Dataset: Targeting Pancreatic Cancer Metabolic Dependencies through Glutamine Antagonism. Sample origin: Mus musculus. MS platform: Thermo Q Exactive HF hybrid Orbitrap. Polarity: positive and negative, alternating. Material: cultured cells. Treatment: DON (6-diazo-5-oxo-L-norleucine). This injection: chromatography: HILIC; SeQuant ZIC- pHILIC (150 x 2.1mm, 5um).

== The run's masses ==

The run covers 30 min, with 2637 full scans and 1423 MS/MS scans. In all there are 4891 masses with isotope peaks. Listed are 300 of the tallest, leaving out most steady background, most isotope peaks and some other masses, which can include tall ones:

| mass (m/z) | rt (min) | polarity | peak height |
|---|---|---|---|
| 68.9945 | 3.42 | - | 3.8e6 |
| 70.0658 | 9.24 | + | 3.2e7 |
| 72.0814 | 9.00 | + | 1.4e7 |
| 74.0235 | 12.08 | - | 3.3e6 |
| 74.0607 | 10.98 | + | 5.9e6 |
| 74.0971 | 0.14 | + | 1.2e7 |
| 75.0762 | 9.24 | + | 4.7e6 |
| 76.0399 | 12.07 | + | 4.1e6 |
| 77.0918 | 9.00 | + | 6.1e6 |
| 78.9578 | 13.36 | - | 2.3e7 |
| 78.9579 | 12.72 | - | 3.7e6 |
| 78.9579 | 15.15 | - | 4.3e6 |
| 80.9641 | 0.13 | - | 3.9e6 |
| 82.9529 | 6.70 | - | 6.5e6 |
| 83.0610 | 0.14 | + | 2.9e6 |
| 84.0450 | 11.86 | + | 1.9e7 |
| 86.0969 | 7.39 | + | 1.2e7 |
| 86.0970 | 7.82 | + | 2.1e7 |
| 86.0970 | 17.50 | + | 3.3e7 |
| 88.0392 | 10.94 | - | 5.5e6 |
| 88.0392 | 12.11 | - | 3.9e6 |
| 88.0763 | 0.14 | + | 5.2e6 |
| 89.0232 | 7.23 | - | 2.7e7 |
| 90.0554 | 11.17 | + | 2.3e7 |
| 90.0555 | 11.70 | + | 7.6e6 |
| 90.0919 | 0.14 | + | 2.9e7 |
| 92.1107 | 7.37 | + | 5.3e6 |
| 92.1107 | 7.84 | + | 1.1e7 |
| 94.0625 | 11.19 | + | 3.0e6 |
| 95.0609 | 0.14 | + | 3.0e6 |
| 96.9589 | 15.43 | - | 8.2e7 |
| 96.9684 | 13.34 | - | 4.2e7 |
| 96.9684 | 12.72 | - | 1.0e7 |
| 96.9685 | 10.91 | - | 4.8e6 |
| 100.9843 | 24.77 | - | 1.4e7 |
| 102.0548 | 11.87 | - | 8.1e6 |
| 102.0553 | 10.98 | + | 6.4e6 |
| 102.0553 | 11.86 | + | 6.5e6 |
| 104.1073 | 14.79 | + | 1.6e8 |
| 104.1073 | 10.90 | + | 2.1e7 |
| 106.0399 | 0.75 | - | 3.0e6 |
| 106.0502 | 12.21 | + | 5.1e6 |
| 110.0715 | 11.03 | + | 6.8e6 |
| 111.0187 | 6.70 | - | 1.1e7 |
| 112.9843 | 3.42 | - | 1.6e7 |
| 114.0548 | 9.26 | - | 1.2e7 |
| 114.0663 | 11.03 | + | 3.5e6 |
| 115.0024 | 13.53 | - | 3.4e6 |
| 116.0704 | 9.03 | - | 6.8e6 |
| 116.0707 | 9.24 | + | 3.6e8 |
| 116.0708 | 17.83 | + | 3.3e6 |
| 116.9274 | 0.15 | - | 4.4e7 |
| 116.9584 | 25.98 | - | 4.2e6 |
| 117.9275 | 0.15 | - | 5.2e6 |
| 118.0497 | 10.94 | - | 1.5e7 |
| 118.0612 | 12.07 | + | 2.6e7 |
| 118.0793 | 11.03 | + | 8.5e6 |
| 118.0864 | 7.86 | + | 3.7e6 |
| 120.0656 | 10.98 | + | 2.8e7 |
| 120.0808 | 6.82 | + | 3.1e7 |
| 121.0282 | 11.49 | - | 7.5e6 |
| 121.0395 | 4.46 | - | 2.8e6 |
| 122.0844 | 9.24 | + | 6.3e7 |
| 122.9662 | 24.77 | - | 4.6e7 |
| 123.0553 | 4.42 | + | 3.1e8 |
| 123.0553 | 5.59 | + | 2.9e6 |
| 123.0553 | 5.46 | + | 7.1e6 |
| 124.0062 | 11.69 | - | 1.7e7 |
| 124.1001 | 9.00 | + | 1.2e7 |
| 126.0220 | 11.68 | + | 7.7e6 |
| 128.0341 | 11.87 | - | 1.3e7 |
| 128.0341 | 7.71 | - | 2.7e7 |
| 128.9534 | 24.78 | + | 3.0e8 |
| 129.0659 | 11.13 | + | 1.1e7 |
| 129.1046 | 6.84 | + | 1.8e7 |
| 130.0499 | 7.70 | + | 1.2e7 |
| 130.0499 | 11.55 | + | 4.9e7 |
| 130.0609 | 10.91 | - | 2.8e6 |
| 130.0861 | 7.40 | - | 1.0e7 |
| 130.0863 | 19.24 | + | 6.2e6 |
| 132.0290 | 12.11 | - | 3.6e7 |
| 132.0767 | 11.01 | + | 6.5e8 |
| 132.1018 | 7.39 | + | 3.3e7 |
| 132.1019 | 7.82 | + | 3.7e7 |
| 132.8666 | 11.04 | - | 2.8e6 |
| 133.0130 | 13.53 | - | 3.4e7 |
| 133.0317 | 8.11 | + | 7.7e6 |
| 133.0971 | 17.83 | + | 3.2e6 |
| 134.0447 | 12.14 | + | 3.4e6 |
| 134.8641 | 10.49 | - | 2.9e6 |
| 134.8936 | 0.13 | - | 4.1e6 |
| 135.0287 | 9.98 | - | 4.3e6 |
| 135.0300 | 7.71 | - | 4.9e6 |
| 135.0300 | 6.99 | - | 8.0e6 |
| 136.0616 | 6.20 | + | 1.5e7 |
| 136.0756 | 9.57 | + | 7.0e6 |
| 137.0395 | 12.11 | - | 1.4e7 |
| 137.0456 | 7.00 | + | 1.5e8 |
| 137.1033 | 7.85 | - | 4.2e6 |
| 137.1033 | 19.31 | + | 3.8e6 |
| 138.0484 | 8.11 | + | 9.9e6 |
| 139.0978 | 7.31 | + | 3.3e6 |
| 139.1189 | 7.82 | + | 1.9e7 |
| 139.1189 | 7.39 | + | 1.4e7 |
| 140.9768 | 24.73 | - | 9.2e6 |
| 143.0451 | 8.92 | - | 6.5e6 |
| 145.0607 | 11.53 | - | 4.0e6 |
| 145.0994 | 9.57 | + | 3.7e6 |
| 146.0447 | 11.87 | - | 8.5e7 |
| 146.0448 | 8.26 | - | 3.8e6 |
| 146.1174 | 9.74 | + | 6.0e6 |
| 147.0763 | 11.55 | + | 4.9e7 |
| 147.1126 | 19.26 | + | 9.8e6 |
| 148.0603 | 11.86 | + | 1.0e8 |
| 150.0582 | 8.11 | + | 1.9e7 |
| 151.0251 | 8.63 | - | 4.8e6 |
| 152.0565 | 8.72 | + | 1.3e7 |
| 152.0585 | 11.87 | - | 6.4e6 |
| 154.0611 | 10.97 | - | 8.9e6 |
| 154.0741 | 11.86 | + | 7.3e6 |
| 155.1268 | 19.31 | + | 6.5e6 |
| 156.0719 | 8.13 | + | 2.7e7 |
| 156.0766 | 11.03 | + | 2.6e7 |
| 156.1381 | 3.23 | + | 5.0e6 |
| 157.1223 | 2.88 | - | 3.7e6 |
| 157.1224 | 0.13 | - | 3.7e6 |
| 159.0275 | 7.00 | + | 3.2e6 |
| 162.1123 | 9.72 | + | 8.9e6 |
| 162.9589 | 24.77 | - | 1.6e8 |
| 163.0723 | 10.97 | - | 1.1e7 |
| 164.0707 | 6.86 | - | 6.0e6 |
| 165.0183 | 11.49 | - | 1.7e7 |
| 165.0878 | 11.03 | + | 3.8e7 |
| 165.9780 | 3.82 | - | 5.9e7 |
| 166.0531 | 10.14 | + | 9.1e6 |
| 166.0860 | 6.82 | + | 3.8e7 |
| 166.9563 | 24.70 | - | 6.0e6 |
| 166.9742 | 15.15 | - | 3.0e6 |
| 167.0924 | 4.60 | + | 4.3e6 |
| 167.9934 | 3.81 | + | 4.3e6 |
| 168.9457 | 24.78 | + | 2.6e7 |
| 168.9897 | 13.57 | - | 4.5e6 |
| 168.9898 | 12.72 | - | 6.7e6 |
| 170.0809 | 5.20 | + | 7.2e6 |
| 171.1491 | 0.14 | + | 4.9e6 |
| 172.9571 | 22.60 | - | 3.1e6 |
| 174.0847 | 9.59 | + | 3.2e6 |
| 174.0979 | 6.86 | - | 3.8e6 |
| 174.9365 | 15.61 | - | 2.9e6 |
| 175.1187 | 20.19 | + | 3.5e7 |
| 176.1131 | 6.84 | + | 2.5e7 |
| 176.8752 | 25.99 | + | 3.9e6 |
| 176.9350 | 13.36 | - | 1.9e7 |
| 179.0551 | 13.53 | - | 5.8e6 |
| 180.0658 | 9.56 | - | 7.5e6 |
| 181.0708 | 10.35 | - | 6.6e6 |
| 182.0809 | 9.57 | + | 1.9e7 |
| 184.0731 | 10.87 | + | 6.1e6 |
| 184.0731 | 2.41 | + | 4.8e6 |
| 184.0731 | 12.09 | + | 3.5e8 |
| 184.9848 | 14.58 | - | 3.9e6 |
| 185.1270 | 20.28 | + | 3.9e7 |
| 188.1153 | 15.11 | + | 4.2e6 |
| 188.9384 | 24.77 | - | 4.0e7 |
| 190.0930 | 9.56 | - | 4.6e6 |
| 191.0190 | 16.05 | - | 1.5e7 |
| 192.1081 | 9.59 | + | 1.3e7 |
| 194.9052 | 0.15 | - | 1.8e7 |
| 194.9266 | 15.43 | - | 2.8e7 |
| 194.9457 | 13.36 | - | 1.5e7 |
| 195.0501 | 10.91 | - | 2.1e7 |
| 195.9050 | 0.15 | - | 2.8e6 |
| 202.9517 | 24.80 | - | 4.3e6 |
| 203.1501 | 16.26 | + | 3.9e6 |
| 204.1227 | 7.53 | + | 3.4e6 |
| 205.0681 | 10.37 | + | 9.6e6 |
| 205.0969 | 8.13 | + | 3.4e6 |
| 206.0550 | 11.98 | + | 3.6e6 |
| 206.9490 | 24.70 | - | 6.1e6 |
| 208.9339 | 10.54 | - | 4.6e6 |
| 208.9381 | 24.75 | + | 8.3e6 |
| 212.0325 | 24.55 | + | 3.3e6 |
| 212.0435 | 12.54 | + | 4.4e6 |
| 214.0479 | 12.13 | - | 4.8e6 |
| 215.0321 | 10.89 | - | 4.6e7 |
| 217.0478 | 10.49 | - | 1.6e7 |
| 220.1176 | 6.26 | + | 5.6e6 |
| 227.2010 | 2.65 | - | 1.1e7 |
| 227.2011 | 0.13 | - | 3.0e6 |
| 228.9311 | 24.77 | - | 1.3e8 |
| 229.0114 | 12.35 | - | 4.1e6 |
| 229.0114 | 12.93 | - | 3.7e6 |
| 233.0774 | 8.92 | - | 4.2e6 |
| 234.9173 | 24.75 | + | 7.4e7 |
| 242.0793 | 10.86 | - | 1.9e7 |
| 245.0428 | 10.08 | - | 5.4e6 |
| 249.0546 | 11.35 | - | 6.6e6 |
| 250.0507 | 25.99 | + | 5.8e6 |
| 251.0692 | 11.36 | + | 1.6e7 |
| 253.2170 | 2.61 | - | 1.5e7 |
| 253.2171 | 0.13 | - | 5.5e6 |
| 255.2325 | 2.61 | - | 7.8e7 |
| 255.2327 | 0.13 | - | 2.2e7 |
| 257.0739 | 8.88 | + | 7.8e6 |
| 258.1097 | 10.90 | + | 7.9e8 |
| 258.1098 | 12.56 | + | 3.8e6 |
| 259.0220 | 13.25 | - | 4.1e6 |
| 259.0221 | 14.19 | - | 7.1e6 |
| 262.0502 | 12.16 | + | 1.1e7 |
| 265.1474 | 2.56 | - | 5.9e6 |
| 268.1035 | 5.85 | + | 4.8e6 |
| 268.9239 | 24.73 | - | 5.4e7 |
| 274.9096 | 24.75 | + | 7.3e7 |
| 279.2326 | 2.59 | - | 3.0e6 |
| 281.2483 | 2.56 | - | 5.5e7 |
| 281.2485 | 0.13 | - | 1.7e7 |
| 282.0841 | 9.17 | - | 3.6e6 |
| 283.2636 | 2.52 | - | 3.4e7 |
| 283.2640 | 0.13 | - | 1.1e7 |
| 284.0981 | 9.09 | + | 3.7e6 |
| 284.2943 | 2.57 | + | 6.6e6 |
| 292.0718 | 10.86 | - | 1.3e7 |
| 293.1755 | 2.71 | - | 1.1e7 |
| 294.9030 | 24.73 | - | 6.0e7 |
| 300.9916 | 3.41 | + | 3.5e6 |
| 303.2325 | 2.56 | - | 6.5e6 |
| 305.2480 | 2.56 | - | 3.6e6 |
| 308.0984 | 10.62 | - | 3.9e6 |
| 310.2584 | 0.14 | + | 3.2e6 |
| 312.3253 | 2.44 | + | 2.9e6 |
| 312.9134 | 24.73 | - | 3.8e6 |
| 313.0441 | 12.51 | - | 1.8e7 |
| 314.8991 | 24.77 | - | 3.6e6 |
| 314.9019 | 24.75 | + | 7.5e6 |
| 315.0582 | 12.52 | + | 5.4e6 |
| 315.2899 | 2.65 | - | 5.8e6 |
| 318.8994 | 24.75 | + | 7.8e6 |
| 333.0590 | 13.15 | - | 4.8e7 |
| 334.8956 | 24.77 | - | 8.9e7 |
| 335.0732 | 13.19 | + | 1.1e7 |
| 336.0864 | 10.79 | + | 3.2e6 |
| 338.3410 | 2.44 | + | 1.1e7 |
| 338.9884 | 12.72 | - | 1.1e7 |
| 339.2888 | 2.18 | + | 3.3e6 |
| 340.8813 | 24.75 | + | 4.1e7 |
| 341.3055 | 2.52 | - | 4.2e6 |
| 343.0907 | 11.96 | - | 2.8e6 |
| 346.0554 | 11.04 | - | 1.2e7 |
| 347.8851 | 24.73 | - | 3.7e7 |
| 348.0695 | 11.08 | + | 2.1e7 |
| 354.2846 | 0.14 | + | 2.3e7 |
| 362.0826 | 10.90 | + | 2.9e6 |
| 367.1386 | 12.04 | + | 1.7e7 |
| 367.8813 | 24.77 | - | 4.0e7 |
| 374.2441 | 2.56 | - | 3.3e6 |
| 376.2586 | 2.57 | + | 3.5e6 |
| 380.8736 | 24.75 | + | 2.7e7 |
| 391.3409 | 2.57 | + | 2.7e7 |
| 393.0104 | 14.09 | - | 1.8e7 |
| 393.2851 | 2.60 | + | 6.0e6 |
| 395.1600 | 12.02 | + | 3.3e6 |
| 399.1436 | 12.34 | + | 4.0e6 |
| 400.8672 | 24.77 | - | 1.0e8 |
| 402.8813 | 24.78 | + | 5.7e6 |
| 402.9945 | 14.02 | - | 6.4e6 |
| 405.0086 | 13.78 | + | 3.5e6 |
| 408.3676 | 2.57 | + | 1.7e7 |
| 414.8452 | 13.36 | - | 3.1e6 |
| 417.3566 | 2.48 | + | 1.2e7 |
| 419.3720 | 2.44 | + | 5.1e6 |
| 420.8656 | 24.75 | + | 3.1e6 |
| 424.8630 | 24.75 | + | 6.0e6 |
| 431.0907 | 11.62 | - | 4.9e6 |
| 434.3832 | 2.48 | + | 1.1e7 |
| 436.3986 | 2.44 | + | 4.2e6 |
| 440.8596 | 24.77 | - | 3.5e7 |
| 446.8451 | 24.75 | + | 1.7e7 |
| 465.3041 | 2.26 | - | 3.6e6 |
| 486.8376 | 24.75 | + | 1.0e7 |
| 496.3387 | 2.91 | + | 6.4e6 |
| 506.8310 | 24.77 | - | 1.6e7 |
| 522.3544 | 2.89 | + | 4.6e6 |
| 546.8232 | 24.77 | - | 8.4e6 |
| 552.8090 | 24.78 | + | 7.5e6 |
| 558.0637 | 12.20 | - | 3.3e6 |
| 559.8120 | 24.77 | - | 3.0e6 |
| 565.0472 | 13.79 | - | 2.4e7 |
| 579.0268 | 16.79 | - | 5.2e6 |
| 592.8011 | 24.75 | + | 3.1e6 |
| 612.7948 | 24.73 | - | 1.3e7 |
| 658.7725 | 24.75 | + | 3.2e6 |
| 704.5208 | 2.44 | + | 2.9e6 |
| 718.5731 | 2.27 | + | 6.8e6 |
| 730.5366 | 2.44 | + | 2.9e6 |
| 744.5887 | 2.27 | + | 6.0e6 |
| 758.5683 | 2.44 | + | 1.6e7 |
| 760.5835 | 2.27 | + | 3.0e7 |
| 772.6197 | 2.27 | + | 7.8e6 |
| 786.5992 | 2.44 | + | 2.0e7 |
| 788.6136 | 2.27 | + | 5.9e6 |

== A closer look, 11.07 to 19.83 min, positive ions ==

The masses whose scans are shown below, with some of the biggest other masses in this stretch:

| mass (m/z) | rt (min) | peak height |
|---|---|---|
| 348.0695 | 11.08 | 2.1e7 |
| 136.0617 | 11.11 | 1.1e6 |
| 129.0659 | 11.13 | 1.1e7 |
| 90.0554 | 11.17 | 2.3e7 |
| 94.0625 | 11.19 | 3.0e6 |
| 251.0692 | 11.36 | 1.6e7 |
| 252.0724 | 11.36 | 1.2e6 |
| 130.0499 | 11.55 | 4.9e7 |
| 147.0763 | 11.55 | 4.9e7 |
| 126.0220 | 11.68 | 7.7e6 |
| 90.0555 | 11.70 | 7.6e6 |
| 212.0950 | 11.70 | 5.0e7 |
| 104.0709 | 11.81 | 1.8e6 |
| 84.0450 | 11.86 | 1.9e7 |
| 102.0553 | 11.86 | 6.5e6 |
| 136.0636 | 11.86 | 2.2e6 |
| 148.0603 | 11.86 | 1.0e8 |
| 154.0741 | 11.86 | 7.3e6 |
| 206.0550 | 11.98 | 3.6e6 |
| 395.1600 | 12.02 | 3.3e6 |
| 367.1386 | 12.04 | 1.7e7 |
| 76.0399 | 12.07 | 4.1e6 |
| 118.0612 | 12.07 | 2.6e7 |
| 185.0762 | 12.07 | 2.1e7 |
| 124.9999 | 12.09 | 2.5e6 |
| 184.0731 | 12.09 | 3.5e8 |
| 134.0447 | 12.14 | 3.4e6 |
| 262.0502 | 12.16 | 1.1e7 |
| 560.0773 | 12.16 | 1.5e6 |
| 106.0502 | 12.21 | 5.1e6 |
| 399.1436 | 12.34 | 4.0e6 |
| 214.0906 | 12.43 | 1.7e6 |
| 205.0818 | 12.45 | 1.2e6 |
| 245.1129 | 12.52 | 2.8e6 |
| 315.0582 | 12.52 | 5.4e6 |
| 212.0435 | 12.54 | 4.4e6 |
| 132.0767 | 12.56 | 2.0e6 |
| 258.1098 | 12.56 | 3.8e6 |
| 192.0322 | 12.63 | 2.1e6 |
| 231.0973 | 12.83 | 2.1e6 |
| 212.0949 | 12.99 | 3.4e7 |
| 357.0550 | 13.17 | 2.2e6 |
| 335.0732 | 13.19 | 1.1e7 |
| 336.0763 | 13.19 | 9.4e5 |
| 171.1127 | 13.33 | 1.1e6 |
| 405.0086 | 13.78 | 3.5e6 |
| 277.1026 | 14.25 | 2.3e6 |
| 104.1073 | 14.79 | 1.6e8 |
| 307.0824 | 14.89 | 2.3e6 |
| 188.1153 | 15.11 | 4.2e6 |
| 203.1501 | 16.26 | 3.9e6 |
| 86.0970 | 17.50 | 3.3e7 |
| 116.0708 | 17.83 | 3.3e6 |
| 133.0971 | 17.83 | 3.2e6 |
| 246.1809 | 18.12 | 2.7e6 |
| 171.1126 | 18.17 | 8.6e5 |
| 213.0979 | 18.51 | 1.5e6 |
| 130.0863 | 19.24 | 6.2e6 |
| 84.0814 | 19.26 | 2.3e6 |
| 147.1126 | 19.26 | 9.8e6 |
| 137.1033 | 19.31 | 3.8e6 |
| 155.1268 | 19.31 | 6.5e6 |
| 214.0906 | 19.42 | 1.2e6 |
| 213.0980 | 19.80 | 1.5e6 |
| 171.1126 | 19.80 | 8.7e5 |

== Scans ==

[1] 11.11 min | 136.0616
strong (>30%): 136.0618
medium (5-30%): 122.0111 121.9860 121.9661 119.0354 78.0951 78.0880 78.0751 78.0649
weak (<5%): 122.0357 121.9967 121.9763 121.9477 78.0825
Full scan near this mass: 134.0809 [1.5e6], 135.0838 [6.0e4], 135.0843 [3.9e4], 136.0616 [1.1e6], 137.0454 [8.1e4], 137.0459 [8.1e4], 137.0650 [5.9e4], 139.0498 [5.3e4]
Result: Best ion formula, uncertain: C5H6N5+.

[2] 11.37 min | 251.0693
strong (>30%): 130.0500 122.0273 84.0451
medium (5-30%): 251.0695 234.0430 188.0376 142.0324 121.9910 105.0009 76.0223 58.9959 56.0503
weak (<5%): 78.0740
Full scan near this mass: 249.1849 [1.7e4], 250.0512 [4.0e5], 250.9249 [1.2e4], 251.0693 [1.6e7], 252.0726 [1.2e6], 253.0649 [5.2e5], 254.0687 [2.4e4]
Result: Neutral formula C8H14N2O5S ([M+H]+); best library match gamma-Glutamylcysteine, SMILES NC(CCC(=O)NC(CS)C(=O)O)C(=O)O. Belongs to Organic acids and derivatives > Carboxylic acids and derivatives.
Annotated peaks:
- 251.0695 C8H15N2O5S+ (precursor)
- 188.0376 C7H10NO3S+ loss of CH5NO2
- 142.0324 C6H8NOS+
- 130.0500 C5H8NO3+ (piece *C(=O)CCC(N)C(=O)O)
- 122.0273 C3H8NO2S+
- 105.0009 C3H5O2S+
- 84.0451 C4H6NO+
- 76.0223 C2H6NS+

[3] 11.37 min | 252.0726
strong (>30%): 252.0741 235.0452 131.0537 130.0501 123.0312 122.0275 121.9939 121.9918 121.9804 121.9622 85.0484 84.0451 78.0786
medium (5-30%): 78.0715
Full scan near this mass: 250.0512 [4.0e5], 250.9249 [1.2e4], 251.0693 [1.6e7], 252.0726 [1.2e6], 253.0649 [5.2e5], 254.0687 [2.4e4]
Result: Likely gamma-Glutamylcysteine, NC(CCC(=O)NC(CS)C(=O)O)C(=O)O (C8H14N2O5S, [M+H]+). Likely class: Carboxylic acids and derivatives. What was isolated is the M+1 isotope of that ion.

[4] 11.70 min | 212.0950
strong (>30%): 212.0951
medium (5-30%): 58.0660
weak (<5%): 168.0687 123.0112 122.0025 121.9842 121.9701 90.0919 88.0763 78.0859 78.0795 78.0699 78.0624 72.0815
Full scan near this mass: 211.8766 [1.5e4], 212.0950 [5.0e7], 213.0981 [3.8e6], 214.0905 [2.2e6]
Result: The ion is C7H18NO4S+. Likely class: Organic sulfonic acids and derivatives. This scan alone may not settle the call.
Annotated peaks:
- 212.0951 C7H18NO4S+ (precursor)
- 123.0112 C3H7O3S+ loss of C4H11NO
- 90.0919 C4H12NO+
- 88.0763 C4H10NO+
- 72.0815 C4H10N+
- 58.0660 C3H8N+
Structure candidates for C7H17NO4S [M+H]+, most likely first:
- C[N+](C)(CCO)CCCS(=O)(=O)[O-] 0.34
- not listed 0.66

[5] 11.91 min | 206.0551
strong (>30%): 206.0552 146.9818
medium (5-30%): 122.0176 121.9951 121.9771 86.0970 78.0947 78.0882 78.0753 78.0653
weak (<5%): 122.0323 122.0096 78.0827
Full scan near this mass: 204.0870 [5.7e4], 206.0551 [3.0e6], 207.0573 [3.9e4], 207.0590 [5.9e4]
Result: [M+Na]+ of C5H14NO4P; best candidate, uncertain: Phosphocholine, C[N+](C)(C)CCOP(=O)([O-])O.
Annotated peaks:
- 206.0552 C5H14NNaO4P+ (precursor)
- 146.9818 C2H5NaO4P+ loss of C3H9N
- 86.0970 C5H12N+
Structure candidates for C5H14NO4P [M+Na]+, most likely first:
- Phosphocholine, C[N+](C)(C)CCOP(=O)([O-])O 0.64
- not listed 0.36

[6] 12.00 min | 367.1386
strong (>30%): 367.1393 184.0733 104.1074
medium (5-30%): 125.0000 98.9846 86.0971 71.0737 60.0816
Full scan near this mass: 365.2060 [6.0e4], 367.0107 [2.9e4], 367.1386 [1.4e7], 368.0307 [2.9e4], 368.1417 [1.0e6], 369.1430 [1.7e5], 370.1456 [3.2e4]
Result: Elutes with scan 5, and the two masses fit one molecule, C5H14NO4P, as [M+Na]+ there and [2M+H]+ here. So this ion is probably C10H29N2O8P2+.
Annotated peaks:
- 367.1393 C10H29N2O8P2+ (precursor)
- 184.0733 C5H15NO4P+
- 125.0000 C2H6O4P+
- 104.1074 C5H14NO+
- 98.9846 H4O4P+
- 86.0971 C5H12N+
- 60.0816 C3H10N+

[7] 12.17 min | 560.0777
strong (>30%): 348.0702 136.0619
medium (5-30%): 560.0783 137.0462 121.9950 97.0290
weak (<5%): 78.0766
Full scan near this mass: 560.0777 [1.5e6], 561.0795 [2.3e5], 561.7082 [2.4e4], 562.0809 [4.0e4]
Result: [M+H]+ of C15H23N5O14P2: Adenosine 5'-diphosphoribose, Nc1ncnc2c1ncn2C1OC(COP(=O)(O)OP(=O)(O)OCC(O)C(O)C(O)C=O)C(O)C1O, or an isomer much like it.
Annotated peaks:
- 560.0783 C15H24N5O14P2+ (precursor)
- 137.0462 C5H5N4O+
- 97.0290 C5H5O2+
Structure candidates for C15H23N5O14P2 [M+H]+, most likely first:
- Adenosine 5'-diphosphoribose, Nc1ncnc2c1ncn2C1OC(COP(=O)(O)OP(=O)(O)OCC2OC(O)C(O)C2O)C(O)C1O 0.13
- not listed 0.87

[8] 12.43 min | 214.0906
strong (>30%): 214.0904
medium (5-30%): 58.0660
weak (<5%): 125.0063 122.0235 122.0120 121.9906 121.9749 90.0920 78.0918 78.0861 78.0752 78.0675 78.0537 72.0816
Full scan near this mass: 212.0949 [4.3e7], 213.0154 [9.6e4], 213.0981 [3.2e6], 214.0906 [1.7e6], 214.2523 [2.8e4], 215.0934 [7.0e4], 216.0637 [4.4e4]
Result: Small ions: 90.0920 C4H12NO+, 72.0816 C4H10N+, 58.0660 C3H8N+.

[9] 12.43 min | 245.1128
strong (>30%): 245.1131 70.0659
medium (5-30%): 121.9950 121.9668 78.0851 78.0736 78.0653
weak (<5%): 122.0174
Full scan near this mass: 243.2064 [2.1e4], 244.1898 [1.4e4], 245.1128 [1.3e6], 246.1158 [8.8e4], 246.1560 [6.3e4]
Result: Small ions: 70.0659 C4H8N+. Possible markers: 70.0659 (proline immonium). Tentative formulas, best first: C10H17N2O5+, score 0.09.

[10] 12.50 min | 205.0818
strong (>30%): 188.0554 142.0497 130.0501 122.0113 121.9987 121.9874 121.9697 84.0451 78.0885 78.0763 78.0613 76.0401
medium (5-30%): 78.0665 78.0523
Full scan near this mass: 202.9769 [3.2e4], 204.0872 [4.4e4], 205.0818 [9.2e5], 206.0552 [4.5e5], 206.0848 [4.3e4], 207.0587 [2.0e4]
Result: [M+H]+ of C7H12N2O5; best candidate, uncertain: Glutamylglycine, NC(CCC(=O)NCC(=O)O)C(=O)O. Likely class: Carboxylic acids and derivatives.
Annotated peaks:
- 188.0554 C7H10NO5+ loss of NH3
- 142.0497 C6H8NO3+ loss of CH5NO2
- 130.0501 C5H8NO3+ loss of C2H5NO2
- 84.0451 C4H6NO+
- 76.0401 C2H6NO2+
Structure candidates for C7H12N2O5 [M+H]+, most likely first:
- Glutamylglycine, NC(CCC(=O)NCC(=O)O)C(=O)O 0.70
- glycyl-glutamate, NCC(=O)NC(CCC(=O)O)C(=O)O 0.10
- not listed 0.20

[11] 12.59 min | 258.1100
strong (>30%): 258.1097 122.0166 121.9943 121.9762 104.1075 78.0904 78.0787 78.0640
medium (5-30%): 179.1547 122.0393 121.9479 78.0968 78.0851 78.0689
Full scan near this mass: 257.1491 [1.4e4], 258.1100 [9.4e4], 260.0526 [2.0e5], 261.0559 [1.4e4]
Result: Best ion formula, uncertain: C8H21NO6P+. Much of the strong signal is not assigned to this ion.

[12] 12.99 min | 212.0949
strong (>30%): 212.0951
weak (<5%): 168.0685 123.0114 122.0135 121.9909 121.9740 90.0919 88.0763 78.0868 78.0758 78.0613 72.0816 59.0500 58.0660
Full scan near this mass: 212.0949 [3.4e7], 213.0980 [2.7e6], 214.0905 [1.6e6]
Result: The ion is C7H18NO4S+. This scan alone may not settle the call.
Annotated peaks:
- 212.0951 C7H18NO4S+ (precursor)
- 123.0114 C3H7O3S+ loss of C4H11NO
- 90.0919 C4H12NO+
- 88.0763 C4H10NO+
- 72.0816 C4H10N+
- 59.0500 C3H7O+
- 58.0660 C3H8N+

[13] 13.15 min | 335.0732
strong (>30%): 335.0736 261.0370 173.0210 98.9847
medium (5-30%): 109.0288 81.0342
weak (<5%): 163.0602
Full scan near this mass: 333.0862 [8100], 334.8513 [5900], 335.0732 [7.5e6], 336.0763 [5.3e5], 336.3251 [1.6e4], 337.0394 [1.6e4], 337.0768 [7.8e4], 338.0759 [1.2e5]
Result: Likely formula C9H19O11P ([M+H]+, ion C9H20O11P+).
Annotated peaks:
- 335.0736 C9H20O11P+ (precursor)
- 173.0210 C3H10O6P+
- 163.0602 C6H11O5+
- 109.0288 C6H5O2+
- 98.9847 H4O4P+
- 81.0342 C5H5O+
Structure candidates for C9H19O11P [M+H]+, most likely first:
- Glycerylphosphoinositol, O=P(O)(OCC(O)CO)OC1C(O)C(O)C(O)C(O)C1O 0.39
- O=P(O)(OCC(O)CO)OC1OC(CO)C(O)C(O)C1O 0.04
- O=P(O)(OC(CO)CO)OC1C(O)C(O)C(O)C(O)C1O (in silico) 0.03
- not listed 0.54

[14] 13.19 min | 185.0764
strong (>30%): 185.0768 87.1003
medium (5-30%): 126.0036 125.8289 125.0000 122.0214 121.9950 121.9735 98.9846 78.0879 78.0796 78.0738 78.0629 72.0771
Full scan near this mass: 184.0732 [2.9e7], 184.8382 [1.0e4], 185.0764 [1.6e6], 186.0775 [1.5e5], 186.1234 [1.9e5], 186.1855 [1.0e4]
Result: The ion is C5H15NO4P+. What was isolated is the M+1 isotope of that ion.

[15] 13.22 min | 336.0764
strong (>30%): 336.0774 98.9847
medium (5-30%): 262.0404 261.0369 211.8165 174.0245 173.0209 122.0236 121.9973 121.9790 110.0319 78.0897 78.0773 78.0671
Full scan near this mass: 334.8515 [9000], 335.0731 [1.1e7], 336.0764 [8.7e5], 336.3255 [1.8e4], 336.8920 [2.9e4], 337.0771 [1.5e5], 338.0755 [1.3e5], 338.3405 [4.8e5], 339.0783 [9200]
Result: Likely formula C9H19O11P ([M+H]+, ion C9H20O11P+). Likely class: Glycerophospholipids. What was isolated is the M+1 isotope of that ion.

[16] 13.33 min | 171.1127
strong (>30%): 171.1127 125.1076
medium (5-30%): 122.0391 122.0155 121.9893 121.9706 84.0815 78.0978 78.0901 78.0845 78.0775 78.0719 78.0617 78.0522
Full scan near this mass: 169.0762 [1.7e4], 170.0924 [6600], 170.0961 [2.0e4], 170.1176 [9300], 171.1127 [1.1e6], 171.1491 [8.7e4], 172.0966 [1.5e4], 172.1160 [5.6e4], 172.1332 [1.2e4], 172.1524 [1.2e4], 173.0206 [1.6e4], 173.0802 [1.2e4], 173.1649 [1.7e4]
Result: Likely formula C8H14N2O2 ([M+H]+, ion C8H15N2O2+).

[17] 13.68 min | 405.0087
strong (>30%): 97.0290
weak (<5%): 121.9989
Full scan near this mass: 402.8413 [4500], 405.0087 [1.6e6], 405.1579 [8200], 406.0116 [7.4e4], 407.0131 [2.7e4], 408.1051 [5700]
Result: [M+H]+ of C9H14N2O12P2: Uridine 5'-diphosphate, O=c1ccn(C2OC(COP(=O)(O)OP(=O)(O)O)C(O)C2O)c(=O)[nH]1, or an isomer much like it.
Annotated peaks:
- 97.0290 C5H5O2+

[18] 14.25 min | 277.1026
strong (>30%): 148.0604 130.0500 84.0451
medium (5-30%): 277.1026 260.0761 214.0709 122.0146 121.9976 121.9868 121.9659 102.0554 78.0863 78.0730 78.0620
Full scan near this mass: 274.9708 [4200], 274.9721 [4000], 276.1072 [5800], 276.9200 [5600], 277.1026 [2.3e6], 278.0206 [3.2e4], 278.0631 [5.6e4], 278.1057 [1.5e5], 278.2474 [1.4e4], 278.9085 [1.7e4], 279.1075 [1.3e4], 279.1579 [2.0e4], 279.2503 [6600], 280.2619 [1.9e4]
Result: [M+H]+ of C10H16N2O7; best candidate, uncertain: .gamma.-Glutamyl-L-glutamic Acid, NC(CCC(=O)NC(CCC(=O)O)C(=O)O)C(=O)O. Likely class: Carboxylic acids and derivatives. This scan alone may not settle the call.
Annotated peaks:
- 277.1026 C10H17N2O7+ (precursor)
- 148.0604 C5H10NO4+
- 130.0500 C5H8NO3+
- 102.0554 C4H8NO2+
- 84.0451 C4H6NO+
Structure candidates for C10H16N2O7 [M+H]+, most likely first:
- .gamma.-Glutamyl-L-glutamic Acid, NC(CCC(=O)NC(CCC(=O)O)C(=O)O)C(=O)O 0.54
- Glu-glu, NC(CCC(=O)O)C(=O)NC(CCC(=O)O)C(=O)O 0.15
- not listed 0.31

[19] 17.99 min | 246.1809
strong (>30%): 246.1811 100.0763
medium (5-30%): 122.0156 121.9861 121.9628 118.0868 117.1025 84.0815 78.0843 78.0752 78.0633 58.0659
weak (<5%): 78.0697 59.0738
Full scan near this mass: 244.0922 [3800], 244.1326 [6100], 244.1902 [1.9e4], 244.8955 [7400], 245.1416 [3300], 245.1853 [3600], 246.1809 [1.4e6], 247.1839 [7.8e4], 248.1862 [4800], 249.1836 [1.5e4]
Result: Best ion formula, uncertain: C11H24N3O3+.
Annotated peaks:
- 246.1811 C11H24N3O3+ (precursor)
- 118.0868 C5H12NO2+
- 117.1025 C5H13N2O+
- 100.0763 C5H10NO+
- 84.0815 C5H10N+
- 58.0659 C3H8N+

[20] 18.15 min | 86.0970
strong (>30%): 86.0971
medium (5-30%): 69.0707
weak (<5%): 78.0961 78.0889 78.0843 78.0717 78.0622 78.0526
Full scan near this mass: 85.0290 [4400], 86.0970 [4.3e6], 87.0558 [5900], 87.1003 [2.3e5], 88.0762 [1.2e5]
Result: The ion is C5H12N+.
Annotated peaks:
- 86.0971 C5H12N+ (precursor)
- 69.0707 C5H9+ loss of NH3

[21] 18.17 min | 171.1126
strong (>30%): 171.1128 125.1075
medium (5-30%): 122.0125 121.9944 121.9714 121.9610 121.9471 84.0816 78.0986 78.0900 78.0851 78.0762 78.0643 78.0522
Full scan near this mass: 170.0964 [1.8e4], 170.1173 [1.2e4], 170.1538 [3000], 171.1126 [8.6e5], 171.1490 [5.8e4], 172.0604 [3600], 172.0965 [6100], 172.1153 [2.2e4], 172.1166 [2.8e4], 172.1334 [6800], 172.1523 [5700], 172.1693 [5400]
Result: Likely formula C8H14N2O2 ([M+H]+, ion C8H15N2O2+).

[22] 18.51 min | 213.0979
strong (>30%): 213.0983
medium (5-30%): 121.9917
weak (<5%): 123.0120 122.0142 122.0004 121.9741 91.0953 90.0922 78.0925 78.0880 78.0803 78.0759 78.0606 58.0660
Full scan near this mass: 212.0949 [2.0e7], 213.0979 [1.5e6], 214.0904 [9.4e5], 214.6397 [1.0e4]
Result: The ion is C7H18NO4S+. What was isolated is the M+1 isotope of that ion.

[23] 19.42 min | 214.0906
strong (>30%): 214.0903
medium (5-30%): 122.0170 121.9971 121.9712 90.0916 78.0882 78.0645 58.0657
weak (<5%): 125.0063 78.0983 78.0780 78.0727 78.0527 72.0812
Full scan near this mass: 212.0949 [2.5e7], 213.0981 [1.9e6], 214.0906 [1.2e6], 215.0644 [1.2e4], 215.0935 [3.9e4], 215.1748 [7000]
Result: Best ion formula, uncertain: C7H18NO4S+. What was isolated is the M+2 isotope of that ion.

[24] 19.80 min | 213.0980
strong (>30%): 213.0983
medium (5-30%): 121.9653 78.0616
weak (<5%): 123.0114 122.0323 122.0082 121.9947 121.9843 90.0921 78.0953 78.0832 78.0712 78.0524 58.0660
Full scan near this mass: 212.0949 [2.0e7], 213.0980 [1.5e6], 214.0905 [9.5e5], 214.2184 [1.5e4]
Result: Small ions: 90.0921 C4H12NO+, 58.0660 C3H8N+.

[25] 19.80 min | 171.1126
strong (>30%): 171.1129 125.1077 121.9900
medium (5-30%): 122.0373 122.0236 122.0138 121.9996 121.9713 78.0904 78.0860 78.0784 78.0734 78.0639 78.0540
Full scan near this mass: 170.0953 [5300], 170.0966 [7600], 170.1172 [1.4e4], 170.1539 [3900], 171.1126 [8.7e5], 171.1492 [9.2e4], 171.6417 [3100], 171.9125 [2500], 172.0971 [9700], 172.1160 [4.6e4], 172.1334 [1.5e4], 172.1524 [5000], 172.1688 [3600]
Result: The ion is C8H15N2O2+.

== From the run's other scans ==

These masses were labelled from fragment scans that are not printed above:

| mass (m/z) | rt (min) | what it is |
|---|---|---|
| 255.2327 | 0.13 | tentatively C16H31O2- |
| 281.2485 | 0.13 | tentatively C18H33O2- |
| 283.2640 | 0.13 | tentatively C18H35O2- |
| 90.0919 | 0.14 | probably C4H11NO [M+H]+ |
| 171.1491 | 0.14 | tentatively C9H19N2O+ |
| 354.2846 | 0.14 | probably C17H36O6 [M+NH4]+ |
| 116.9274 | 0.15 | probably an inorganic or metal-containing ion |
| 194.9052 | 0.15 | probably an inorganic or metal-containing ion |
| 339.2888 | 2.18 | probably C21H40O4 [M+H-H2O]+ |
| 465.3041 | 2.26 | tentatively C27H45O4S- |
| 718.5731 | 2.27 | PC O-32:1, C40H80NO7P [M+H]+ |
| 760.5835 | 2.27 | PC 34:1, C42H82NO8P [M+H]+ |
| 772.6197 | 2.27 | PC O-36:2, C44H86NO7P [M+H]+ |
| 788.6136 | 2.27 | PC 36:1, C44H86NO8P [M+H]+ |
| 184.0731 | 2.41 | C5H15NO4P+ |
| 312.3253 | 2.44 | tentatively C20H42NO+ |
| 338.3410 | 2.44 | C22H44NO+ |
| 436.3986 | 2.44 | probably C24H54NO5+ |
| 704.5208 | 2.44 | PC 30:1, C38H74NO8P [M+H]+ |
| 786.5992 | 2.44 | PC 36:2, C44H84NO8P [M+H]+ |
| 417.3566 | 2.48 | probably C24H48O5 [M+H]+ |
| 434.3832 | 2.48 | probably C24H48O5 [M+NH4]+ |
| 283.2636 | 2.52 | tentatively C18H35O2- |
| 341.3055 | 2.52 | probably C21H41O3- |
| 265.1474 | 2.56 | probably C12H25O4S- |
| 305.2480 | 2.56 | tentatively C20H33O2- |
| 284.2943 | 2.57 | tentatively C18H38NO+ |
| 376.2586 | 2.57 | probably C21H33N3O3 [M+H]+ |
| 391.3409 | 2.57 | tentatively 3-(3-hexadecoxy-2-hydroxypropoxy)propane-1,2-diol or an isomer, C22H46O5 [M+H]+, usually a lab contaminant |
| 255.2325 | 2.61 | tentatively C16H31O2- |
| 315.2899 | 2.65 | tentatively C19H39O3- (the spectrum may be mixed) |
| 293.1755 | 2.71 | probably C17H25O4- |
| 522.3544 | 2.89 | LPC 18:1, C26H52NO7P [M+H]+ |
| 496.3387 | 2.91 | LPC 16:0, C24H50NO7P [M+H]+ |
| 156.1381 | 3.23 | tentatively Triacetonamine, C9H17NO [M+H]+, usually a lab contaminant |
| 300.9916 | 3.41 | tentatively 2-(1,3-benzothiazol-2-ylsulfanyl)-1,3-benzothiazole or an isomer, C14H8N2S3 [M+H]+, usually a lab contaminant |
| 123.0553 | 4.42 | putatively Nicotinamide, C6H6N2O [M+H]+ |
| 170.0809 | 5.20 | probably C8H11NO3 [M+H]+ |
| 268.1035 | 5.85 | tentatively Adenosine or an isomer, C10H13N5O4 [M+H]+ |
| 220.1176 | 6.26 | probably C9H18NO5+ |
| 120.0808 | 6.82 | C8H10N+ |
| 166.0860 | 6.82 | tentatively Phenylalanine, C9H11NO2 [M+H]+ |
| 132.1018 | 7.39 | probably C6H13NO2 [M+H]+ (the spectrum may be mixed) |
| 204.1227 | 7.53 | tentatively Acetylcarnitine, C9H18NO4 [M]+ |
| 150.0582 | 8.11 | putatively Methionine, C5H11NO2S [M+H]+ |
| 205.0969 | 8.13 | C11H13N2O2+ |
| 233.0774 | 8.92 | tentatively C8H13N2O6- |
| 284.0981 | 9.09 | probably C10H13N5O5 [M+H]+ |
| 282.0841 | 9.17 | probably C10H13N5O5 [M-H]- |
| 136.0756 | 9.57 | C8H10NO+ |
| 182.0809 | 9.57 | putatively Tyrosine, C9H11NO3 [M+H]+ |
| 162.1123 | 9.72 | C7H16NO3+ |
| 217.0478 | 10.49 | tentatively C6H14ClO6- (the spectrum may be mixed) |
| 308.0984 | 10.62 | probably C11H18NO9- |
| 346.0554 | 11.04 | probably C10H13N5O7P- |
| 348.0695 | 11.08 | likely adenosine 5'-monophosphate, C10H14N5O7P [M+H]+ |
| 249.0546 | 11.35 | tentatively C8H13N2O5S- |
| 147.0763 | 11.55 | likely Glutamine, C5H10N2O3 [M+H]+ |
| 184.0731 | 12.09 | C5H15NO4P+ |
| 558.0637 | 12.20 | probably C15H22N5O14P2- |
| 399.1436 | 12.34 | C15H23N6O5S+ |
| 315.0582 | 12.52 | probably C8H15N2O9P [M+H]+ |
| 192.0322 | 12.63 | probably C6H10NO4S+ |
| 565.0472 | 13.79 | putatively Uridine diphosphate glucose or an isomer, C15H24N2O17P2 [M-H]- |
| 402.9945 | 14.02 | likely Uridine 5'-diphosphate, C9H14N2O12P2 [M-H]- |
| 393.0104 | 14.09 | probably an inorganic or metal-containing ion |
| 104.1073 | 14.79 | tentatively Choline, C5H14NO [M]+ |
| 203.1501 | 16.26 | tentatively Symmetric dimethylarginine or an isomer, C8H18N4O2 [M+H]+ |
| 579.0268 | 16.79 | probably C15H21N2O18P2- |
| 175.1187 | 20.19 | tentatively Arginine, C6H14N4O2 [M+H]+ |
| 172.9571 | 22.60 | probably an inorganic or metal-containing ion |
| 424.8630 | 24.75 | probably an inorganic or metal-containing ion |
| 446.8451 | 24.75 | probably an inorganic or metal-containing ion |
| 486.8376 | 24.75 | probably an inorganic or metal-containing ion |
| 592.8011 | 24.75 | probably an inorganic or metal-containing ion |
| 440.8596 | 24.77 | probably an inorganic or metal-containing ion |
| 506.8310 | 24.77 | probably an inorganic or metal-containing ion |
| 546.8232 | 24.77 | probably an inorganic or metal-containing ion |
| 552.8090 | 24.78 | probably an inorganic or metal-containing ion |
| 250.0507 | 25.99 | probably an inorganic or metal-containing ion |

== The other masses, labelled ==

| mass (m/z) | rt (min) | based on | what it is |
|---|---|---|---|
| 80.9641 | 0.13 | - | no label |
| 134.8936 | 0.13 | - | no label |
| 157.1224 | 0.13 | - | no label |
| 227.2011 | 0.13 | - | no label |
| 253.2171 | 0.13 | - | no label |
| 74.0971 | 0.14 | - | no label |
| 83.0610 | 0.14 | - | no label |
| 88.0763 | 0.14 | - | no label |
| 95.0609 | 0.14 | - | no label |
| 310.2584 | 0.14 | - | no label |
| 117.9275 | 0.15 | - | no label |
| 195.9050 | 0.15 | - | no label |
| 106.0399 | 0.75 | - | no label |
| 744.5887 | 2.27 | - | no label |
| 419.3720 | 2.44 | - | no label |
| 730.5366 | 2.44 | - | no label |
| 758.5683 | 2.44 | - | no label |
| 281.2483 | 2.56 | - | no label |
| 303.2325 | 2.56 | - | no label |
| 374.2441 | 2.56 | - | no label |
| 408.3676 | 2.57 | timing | probably [M+NH4]+ of the molecule that gives 391.3409 (C22H46O5), usually a lab contaminant |
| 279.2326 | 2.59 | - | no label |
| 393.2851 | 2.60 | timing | probably [M+NH4]+ of the molecule that gives 376.2586 (C21H33N3O3) |
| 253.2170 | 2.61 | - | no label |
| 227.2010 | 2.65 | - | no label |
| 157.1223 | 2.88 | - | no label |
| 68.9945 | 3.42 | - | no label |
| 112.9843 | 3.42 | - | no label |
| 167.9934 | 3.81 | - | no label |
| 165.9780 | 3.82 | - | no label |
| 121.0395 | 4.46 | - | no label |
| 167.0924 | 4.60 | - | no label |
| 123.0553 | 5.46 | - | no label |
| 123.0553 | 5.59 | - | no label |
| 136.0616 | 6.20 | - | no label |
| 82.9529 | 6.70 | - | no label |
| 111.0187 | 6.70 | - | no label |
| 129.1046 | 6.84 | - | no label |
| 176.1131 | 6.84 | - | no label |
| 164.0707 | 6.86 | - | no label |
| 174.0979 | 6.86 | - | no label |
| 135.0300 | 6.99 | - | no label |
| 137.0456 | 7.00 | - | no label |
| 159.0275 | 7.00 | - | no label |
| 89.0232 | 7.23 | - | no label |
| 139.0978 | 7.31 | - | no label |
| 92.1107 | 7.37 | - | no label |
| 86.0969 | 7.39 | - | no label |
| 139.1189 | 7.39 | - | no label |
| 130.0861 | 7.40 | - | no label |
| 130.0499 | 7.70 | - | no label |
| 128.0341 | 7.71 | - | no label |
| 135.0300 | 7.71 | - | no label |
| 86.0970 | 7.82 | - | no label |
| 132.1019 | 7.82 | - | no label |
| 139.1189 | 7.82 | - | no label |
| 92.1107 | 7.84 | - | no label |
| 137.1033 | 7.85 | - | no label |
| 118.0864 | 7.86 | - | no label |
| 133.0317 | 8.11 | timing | probably [M+H-NH3]+ of the molecule that gives 150.0582 (putatively Methionine) |
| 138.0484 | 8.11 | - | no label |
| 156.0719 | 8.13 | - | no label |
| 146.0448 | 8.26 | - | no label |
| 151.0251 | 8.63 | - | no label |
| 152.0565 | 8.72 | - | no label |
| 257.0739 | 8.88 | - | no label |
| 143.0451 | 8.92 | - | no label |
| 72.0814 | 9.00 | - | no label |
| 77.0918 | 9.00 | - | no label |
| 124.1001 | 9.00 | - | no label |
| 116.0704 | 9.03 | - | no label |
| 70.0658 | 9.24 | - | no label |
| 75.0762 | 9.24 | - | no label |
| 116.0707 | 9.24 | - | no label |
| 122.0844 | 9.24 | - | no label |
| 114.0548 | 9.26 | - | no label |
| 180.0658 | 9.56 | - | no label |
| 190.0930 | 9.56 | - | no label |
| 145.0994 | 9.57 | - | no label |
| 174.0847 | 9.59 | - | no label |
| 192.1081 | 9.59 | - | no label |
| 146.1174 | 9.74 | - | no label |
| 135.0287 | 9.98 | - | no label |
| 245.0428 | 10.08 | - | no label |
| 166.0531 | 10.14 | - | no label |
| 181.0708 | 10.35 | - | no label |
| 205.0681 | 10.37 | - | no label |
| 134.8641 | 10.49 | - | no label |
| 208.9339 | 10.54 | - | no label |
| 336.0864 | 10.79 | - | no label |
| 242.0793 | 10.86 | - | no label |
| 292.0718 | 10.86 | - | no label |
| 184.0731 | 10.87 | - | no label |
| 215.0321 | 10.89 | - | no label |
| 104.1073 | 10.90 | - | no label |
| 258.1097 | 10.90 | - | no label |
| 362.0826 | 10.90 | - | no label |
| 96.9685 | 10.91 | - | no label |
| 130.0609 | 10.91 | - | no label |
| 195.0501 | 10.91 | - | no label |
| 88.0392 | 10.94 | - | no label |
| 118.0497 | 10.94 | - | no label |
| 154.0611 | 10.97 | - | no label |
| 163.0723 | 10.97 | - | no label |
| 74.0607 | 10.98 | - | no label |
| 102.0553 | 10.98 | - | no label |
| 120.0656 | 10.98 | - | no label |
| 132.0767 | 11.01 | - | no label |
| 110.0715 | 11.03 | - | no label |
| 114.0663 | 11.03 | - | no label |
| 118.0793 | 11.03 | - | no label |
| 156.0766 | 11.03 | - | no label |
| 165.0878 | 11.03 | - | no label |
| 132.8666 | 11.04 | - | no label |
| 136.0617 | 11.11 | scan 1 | tentatively C5H6N5+ |
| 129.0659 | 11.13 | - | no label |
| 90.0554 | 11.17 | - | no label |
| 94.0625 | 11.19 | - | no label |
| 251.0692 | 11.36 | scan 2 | putatively gamma-Glutamylcysteine, C8H14N2O5S [M+H]+ |
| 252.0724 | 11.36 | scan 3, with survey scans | probably an isotope peak of 251.0692 |
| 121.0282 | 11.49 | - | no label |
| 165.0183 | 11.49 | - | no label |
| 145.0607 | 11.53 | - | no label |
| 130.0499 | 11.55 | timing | probably [M+H-NH3]+ of the molecule that gives 147.0763 (likely Glutamine) |
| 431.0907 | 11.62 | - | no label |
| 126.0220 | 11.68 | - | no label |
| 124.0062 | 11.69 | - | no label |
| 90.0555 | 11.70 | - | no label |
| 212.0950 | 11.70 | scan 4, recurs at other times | probably C7H18NO4S+ (perhaps background, or a peak's tail) |
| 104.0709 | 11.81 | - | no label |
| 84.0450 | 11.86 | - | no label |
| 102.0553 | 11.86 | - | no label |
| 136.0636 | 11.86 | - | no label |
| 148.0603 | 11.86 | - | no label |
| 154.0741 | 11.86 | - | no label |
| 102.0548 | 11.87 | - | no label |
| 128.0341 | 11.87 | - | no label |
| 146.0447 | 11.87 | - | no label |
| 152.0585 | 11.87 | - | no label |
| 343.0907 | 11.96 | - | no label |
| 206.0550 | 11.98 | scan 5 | tentatively Phosphocholine, C5H14NO4P [M+Na]+ |
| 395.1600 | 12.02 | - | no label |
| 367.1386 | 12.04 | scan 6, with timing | probably [2M+H]+ of the molecule that gives 206.0550 (tentatively Phosphocholine) |
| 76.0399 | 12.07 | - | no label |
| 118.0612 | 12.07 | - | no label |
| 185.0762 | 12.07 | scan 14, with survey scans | probably an isotope peak of 184.0731 |
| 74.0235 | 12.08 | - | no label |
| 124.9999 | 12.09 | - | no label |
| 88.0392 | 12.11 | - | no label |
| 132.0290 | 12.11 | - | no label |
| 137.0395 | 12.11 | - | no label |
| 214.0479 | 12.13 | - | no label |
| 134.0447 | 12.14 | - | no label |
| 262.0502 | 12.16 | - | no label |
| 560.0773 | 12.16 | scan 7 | Adenosine 5'-diphosphoribose or an isomer, C15H23N5O14P2 [M+H]+ |
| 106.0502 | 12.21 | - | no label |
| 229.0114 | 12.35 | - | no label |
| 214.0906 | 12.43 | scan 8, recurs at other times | no label (perhaps background, or a peak's tail) |
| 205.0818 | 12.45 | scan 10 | tentatively Glutamylglycine, C7H12N2O5 [M+H]+ |
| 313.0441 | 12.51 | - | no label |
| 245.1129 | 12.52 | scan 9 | no label |
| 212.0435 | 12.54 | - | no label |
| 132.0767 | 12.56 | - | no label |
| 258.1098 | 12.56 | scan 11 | tentatively C8H21NO6P+ (the spectrum may be mixed) |
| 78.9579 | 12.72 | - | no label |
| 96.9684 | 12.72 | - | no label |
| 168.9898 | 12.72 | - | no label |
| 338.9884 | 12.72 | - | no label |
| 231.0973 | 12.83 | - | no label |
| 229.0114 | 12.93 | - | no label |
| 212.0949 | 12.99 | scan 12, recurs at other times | probably C7H18NO4S+ (perhaps background, or a peak's tail) |
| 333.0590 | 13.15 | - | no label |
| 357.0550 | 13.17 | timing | probably [M+Na]+ of the molecule that gives 335.0732 (C9H19O11P) |
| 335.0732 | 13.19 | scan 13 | probably C9H19O11P [M+H]+ |
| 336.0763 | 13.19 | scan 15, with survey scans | probably an isotope peak of 335.0732 |
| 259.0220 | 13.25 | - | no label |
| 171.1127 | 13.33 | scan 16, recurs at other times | probably C8H14N2O2 [M+H]+ (perhaps background, or a peak's tail) |
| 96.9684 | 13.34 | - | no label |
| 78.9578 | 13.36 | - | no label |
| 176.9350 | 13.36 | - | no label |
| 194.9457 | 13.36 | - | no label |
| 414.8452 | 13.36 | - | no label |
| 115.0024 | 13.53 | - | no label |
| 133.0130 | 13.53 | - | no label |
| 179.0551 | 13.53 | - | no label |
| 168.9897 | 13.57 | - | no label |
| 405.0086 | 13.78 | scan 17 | Uridine 5'-diphosphate or an isomer, C9H14N2O12P2 [M+H]+ |
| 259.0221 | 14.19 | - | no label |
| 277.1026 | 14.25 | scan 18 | tentatively .gamma.-Glutamyl-L-glutamic Acid, C10H16N2O7 [M+H]+ |
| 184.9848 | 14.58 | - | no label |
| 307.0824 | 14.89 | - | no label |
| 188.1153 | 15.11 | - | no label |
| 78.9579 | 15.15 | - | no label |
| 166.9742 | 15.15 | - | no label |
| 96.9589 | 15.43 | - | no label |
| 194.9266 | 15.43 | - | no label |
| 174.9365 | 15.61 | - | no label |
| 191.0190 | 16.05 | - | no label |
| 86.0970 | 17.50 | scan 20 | C5H12N+ |
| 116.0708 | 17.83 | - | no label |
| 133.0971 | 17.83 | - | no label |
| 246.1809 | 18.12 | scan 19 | tentatively C11H24N3O3+ |
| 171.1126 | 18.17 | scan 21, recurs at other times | probably C8H14N2O2 [M+H]+ (perhaps background, or a peak's tail) |
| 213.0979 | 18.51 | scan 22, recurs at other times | perhaps an isotope peak of C7H18NO4S+ (perhaps background, or a peak's tail) |
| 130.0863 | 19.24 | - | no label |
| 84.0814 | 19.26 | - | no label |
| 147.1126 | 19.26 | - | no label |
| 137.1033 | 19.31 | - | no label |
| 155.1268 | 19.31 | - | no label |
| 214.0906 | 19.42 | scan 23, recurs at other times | perhaps an isotope peak of C7H18NO4S+ (perhaps background, or a peak's tail) |
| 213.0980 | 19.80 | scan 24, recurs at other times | no label (perhaps background, or a peak's tail) |
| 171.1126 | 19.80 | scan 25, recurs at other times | probably C8H15N2O2+ (perhaps background, or a peak's tail) |
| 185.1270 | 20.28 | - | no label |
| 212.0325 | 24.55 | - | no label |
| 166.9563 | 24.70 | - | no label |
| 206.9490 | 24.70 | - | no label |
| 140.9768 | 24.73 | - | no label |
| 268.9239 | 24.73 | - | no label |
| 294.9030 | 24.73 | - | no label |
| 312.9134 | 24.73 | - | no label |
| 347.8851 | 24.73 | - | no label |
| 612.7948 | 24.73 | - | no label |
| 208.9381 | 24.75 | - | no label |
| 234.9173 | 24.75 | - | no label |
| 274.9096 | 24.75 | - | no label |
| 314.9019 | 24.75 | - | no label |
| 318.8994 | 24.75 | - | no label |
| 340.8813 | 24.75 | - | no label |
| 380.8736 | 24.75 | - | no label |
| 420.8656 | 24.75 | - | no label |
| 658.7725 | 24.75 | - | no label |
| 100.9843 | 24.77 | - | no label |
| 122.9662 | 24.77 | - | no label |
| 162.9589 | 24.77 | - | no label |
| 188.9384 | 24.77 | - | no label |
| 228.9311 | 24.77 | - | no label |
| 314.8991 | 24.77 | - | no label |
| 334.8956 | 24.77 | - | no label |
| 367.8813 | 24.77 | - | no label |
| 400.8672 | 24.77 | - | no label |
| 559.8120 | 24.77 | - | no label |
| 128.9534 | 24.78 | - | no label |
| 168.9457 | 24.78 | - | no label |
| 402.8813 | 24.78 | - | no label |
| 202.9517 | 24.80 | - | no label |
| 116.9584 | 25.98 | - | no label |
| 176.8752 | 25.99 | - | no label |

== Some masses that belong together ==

- At 2.57 min, 2 masses probably come from one molecule, tentatively 3-(3-hexadecoxy-2-hydroxypropoxy)propane-1,2-diol or an isomer (C22H46O5), usually a lab contaminant: 391.3409 [M+H]+ and 408.3676 [M+NH4]+.
- At 2.57 min, 2 masses probably come from one molecule, C21H33N3O3: 376.2586 [M+H]+ and 393.2851 [M+NH4]+.
- At 8.11 min, 2 masses probably come from one molecule, putatively Methionine (C5H11NO2S): 150.0582 [M+H]+ and 133.0317 [M+H-NH3]+.
- At 11.55 min, 2 masses probably come from one molecule, likely Glutamine (C5H10N2O3): 147.0763 [M+H]+ and 130.0499 [M+H-NH3]+.
- At 11.98 min, 2 masses probably come from one molecule, tentatively Phosphocholine (C5H14NO4P): 206.0550 [M+Na]+ and 367.1386 [2M+H]+.
- At 13.19 min, 2 masses probably come from one molecule, C9H19O11P: 335.0732 [M+H]+ and 357.0550 [M+Na]+.